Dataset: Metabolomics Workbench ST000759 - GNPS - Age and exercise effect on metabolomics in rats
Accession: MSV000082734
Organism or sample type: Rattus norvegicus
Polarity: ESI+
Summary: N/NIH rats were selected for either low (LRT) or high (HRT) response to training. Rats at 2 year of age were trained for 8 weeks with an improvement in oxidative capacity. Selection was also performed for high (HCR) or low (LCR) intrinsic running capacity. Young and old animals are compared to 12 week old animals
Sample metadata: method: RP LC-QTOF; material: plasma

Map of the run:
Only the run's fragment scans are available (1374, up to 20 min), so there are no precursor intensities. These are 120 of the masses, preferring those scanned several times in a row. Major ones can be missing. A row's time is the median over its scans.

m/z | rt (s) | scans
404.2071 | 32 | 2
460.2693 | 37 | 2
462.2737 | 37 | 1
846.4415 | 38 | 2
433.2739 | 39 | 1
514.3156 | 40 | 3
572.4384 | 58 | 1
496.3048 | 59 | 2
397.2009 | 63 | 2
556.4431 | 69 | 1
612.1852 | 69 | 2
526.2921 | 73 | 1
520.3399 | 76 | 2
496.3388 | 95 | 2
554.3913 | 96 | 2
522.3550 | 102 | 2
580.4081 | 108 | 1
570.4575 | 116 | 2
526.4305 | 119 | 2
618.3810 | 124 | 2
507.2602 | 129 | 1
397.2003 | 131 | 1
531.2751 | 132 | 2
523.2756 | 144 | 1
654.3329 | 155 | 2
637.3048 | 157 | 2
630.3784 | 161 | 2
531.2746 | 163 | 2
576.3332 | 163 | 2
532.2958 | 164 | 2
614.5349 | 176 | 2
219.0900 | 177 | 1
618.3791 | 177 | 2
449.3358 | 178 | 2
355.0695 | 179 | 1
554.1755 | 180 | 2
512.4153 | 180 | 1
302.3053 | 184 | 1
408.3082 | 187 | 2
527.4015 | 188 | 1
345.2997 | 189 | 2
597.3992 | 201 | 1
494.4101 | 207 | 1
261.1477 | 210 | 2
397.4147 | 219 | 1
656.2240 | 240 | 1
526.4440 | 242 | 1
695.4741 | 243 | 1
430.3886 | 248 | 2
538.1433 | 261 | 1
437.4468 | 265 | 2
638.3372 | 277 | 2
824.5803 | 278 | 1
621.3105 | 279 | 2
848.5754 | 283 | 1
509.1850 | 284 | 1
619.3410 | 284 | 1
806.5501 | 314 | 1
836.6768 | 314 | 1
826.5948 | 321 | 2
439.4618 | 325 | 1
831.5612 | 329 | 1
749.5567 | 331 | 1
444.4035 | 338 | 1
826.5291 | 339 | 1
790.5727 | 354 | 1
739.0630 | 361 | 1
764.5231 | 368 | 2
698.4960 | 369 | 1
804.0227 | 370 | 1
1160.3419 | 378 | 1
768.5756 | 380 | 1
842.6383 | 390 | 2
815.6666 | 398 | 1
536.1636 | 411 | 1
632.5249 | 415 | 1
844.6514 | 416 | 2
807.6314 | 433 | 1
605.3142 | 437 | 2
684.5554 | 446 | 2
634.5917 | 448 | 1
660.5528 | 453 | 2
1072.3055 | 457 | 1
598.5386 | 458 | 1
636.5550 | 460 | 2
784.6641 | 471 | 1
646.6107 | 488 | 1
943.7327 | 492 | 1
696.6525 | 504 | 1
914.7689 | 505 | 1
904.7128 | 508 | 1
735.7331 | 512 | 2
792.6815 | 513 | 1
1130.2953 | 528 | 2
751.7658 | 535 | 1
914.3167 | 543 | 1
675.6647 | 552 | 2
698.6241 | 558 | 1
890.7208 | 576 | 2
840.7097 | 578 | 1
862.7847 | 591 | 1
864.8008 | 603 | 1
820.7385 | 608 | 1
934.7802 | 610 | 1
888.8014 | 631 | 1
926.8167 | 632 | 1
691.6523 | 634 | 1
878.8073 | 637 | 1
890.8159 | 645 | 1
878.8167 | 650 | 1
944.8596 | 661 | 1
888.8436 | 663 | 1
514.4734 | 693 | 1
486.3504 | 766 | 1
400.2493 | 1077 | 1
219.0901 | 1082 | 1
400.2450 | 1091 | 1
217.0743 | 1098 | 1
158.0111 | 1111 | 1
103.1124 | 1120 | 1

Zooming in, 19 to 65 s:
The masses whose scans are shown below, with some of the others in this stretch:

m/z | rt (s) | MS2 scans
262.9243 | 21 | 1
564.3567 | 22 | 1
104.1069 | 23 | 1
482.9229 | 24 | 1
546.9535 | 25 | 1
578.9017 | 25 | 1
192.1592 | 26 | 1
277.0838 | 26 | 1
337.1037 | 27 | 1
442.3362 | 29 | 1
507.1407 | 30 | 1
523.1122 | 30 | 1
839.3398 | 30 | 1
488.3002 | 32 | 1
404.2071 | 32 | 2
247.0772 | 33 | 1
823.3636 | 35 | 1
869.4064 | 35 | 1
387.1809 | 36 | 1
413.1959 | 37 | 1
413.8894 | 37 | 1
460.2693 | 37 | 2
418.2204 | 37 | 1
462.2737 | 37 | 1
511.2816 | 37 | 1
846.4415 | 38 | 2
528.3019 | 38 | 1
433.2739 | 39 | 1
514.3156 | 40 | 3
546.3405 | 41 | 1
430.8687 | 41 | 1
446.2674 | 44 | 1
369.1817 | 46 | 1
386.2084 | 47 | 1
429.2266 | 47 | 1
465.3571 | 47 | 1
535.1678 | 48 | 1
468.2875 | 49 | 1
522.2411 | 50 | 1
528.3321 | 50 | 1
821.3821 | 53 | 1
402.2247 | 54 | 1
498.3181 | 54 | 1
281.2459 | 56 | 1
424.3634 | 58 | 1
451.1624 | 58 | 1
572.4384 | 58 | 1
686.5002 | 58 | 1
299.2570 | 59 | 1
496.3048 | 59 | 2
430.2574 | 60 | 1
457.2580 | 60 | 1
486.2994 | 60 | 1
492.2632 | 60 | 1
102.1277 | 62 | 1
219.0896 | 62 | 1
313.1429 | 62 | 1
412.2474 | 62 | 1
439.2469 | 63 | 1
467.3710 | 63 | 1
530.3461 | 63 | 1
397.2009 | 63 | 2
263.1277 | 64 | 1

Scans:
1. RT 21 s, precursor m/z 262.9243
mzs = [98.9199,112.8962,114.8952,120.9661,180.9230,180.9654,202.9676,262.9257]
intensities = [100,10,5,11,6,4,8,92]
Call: Likely inorganic or metal-containing ion.

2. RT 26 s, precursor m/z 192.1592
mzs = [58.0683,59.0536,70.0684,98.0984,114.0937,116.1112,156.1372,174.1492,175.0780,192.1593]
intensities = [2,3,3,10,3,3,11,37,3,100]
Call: Ion formula probably C9H22NO3+. The call may need more than this one scan.
Ranked candidates for C9H21NO3 [M+H]+:
Triisopropanolamine, CC(O)CN(CC(C)O)CC(C)O: 48%
something else: 52%
Annotated peaks:
174.1492: C9H20NO2+
192.1593: C9H22NO3+ precursor

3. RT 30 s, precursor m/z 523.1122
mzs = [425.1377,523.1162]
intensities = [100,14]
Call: Formula candidates: C25H25NaO9P+, score 0.18. Losses from the precursor: H3PO4 to 425.1377.

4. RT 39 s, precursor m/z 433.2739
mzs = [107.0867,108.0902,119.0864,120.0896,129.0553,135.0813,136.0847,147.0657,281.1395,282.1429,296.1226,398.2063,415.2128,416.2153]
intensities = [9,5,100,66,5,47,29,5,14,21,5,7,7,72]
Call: Fragments with one fitting formula: 135.0813 C9H11O+, 129.0553 C6H9O3+, 119.0864 C9H11+, 107.0867 C8H11+.

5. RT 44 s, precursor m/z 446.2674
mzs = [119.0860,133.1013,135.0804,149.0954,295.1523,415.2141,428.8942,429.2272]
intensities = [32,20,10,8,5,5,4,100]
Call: Fragments with one fitting formula: 133.1013 C10H13+, 119.0860 C9H11+.

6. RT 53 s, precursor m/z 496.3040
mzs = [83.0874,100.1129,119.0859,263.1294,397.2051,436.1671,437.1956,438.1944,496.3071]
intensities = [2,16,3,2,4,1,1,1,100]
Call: Formula candidates: C30H42NO5+, score 0.09. Fragments with one fitting formula: 119.0859 C9H11+, 100.1129 C6H14N+.

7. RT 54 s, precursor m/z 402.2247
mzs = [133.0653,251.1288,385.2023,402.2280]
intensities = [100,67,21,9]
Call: Ion formula probably C23H32NO5+.
Annotated peaks:
133.0653: C9H9O+
251.1288: C14H19O4+
385.2023: C23H29O5+
402.2280: C23H32NO5+ precursor

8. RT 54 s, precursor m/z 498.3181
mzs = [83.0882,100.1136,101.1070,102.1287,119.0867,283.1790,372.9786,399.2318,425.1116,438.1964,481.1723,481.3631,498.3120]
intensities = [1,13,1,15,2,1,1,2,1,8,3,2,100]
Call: Fragments with one fitting formula: 119.0867 C9H11+, 102.1287 C6H16N+, 101.1070 C5H13N2+.

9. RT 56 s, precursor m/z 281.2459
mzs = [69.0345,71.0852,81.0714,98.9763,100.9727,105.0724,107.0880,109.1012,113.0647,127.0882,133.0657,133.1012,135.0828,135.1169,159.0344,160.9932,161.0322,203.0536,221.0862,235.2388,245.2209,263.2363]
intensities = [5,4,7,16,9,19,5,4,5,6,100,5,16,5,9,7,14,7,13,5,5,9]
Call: Formula candidates: C18H33O2+, score 0.38. Fragments with one fitting formula: 69.0345 C4H5O+.

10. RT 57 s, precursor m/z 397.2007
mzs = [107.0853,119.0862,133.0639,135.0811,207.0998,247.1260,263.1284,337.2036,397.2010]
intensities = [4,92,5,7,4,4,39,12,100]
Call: Composition C24H29O5+; not identified further.
Ranked candidates for C24H30O6 [M+H-H2O]+:
Dimethyldibenzylidene sorbitol, Cc1ccc(C2OC3COC(c4ccc(C)c(C)c4)OC3C(C(O)CO)O2)cc1C: 21%
Cc1ccc(C)c(C2OC3COC(c4cc(C)ccc4C)OC3C(C(O)CO)O2)c1: 4%
something else: 75%
Annotated peaks:
107.0853: C8H11+
119.0862: C9H11+
135.0811: C9H11O+
263.1284: C15H19O4+
397.2010: C24H29O5+ precursor

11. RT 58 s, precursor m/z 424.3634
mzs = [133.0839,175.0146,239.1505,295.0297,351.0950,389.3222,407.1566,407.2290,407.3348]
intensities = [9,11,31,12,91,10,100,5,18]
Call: Ion formula probably C22H50NO6+. A better scan would help confirm this.

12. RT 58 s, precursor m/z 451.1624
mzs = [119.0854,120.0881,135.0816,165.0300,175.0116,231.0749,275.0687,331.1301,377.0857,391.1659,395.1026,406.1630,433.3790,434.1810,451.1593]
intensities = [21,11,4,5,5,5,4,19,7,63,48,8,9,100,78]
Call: Losses from the precursor: C4H8 to 395.1026. Fragments with one fitting formula: 119.0854 C9H11+.

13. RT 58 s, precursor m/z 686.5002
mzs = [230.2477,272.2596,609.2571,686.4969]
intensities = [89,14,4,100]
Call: Formula candidates: C41H68NO7+, score 0.18.

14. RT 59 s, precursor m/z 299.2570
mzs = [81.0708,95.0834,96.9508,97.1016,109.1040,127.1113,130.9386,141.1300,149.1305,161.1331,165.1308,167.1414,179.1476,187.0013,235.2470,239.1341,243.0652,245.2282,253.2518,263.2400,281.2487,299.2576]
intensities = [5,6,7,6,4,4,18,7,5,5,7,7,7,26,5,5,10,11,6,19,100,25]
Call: Ion formula probably C18H35O3+. A better scan would help confirm this.
Ranked candidates for C18H34O3 [M+H]+:
9-Oxooctadecanoic acid, CCCCCCCCCC(=O)CCCCCCCC(=O)O: 4%
10-Oxooctadecanoic acid, CCCCCCCCC(=O)CCCCCCCCC(=O)O: 4%
12-Oxooctadecanoic acid, CCCCCCC(=O)CCCCCCCCCCC(=O)O: 4%
something else: 88%
Annotated peaks:
81.0708: C6H9+
97.1016: C7H13+
127.1113: C8H15O+
161.1331: C12H17+
245.2282: C18H29+
253.2518: C17H33O+
281.2487: C18H33O2+
299.2576: C18H35O3+ precursor

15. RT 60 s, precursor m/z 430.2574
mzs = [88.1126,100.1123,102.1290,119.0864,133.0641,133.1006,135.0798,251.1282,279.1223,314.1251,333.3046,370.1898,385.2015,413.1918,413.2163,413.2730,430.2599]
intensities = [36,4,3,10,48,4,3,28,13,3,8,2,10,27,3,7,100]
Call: Losses from the precursor: C2H7N to 385.2015. Fragments with one fitting formula: 119.0864 C9H11+, 102.1290 C6H16N+, 100.1123 C6H14N+, 88.1126 C5H14N+.

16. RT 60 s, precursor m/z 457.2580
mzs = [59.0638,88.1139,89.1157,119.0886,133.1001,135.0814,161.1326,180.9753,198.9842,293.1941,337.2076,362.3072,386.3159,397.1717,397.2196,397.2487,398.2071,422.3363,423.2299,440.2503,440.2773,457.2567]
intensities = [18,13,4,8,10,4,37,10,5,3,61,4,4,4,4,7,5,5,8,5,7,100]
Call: Fragments with one fitting formula: 161.1326 C12H17+, 135.0814 C9H11O+.

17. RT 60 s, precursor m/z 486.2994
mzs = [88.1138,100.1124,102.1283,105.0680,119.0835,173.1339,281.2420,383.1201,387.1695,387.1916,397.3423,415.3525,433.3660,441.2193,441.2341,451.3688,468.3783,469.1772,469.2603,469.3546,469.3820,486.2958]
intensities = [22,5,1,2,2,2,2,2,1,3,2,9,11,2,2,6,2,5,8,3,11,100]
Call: Fragments with one fitting formula: 173.1339 C13H17+, 102.1283 C6H16N+, 100.1124 C6H14N+.

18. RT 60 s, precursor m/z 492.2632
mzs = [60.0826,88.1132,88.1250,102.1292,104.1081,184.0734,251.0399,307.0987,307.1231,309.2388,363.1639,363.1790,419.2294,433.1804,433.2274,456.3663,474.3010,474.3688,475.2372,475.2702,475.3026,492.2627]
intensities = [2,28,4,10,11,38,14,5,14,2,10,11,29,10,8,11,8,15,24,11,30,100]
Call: Losses from the precursor: NH3 to 475.2372. Fragments with one fitting formula: 104.1081 C5H14NO+, 88.1132 C5H14N+.

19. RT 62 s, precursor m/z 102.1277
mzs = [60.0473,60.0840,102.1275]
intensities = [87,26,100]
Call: Ion formula probably C6H16N+. Some main peaks are unassigned, so the spectrum may be mixed.

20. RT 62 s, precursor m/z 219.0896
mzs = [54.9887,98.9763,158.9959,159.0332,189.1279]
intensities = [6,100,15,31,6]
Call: Likely metal adduct ion.

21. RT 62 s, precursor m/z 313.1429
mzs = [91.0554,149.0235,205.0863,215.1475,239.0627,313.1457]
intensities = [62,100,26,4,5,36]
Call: Likely Benzyl butyl phthalate, CCCCOC(=O)c1ccccc1C(=O)OCc1ccccc1 or a close isomer (C19H20O4, [M+H]+). Class: Benzene and substituted derivatives.
Ranked candidates for C19H20O4 [M+H]+:
Benzyl butyl phthalate, CCCCOC(=O)c1ccccc1C(=O)OCc1ccccc1: 45%
something else: 55%
Annotated peaks:
91.0554: C7H7+
149.0235: C8H5O3+
205.0863: C12H13O3+
313.1457: C19H21O4+ precursor

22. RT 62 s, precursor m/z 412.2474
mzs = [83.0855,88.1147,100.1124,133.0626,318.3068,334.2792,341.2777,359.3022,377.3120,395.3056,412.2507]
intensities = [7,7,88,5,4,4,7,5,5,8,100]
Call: Formula candidates: C25H34NO4+, score 0.22. Fragments with one fitting formula: 100.1124 C6H14N+, 83.0855 C6H11+.

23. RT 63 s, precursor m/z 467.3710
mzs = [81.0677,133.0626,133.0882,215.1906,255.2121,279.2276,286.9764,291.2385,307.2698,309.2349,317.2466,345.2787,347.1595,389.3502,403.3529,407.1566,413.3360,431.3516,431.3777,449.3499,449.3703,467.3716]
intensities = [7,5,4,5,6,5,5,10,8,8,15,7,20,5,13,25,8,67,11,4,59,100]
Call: Ion formula probably C28H51O5+. A better scan would help confirm this.

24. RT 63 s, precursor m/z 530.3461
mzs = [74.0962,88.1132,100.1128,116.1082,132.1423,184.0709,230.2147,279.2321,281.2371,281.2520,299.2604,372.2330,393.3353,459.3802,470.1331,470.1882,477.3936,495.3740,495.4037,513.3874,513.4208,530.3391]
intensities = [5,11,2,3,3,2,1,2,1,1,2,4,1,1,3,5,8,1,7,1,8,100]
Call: Fragments with one fitting formula: 116.1082 C6H14NO+, 100.1128 C6H14N+, 88.1132 C5H14N+, 74.0962 C4H12N+.

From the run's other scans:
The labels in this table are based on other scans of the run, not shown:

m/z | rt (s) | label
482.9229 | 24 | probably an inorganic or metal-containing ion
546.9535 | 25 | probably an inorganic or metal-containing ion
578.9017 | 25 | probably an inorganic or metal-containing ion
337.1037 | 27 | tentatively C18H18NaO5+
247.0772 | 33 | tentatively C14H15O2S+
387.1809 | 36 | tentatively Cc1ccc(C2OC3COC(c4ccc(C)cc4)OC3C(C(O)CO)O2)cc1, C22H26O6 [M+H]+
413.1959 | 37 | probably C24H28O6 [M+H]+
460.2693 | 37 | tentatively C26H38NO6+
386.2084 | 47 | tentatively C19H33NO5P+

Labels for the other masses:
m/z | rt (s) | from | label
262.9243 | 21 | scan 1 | probably an inorganic or metal-containing ion
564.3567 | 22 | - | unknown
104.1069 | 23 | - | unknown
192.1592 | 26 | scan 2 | tentatively C9H22NO3+
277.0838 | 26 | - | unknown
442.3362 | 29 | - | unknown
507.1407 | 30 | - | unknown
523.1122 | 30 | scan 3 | unknown
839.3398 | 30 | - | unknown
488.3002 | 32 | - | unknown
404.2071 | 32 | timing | probably [M+NH4]+ of the molecule that gives 387.1809 (C22H26O6)
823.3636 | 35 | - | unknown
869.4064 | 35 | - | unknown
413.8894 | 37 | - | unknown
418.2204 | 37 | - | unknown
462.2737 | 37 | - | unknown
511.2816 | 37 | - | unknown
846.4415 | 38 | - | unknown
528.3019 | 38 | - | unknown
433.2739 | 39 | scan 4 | unknown
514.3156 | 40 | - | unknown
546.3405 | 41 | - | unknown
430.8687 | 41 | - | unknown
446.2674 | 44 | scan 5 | unknown
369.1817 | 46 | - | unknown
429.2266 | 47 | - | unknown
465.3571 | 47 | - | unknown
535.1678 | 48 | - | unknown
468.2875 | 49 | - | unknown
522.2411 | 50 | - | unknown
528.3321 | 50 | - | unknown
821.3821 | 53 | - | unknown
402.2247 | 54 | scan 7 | tentatively C23H32NO5+
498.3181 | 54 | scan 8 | unknown
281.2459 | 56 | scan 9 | unknown
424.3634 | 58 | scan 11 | tentatively C22H50NO6+
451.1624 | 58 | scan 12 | unknown
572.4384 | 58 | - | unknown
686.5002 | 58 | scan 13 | unknown
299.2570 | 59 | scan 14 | tentatively C18H35O3+
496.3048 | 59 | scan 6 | unknown
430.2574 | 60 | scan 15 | unknown
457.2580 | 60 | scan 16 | unknown
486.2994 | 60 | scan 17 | unknown
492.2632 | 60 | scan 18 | unknown
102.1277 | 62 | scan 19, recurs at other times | tentatively C6H16N+ (the spectrum may be mixed) (perhaps background, or a peak's tail)
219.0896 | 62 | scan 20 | probably a metal adduct ion
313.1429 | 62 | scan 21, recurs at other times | likely Benzyl butyl phthalate or an isomer, C19H20O4 [M+H]+, usually a lab contaminant (perhaps background, or a peak's tail)
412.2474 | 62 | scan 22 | unknown
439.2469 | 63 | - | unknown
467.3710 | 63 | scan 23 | tentatively C28H51O5+
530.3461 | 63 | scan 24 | unknown
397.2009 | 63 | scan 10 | C24H29O5+
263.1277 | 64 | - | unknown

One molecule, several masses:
- At 36 s, 2 masses probably come from one molecule, tentatively Cc1ccc(C2OC3COC(c4ccc(C)cc4)OC3C(C(O)CO)O2)cc1 (C22H26O6): 387.1809 [M+H]+ and 404.2071 [M+NH4]+.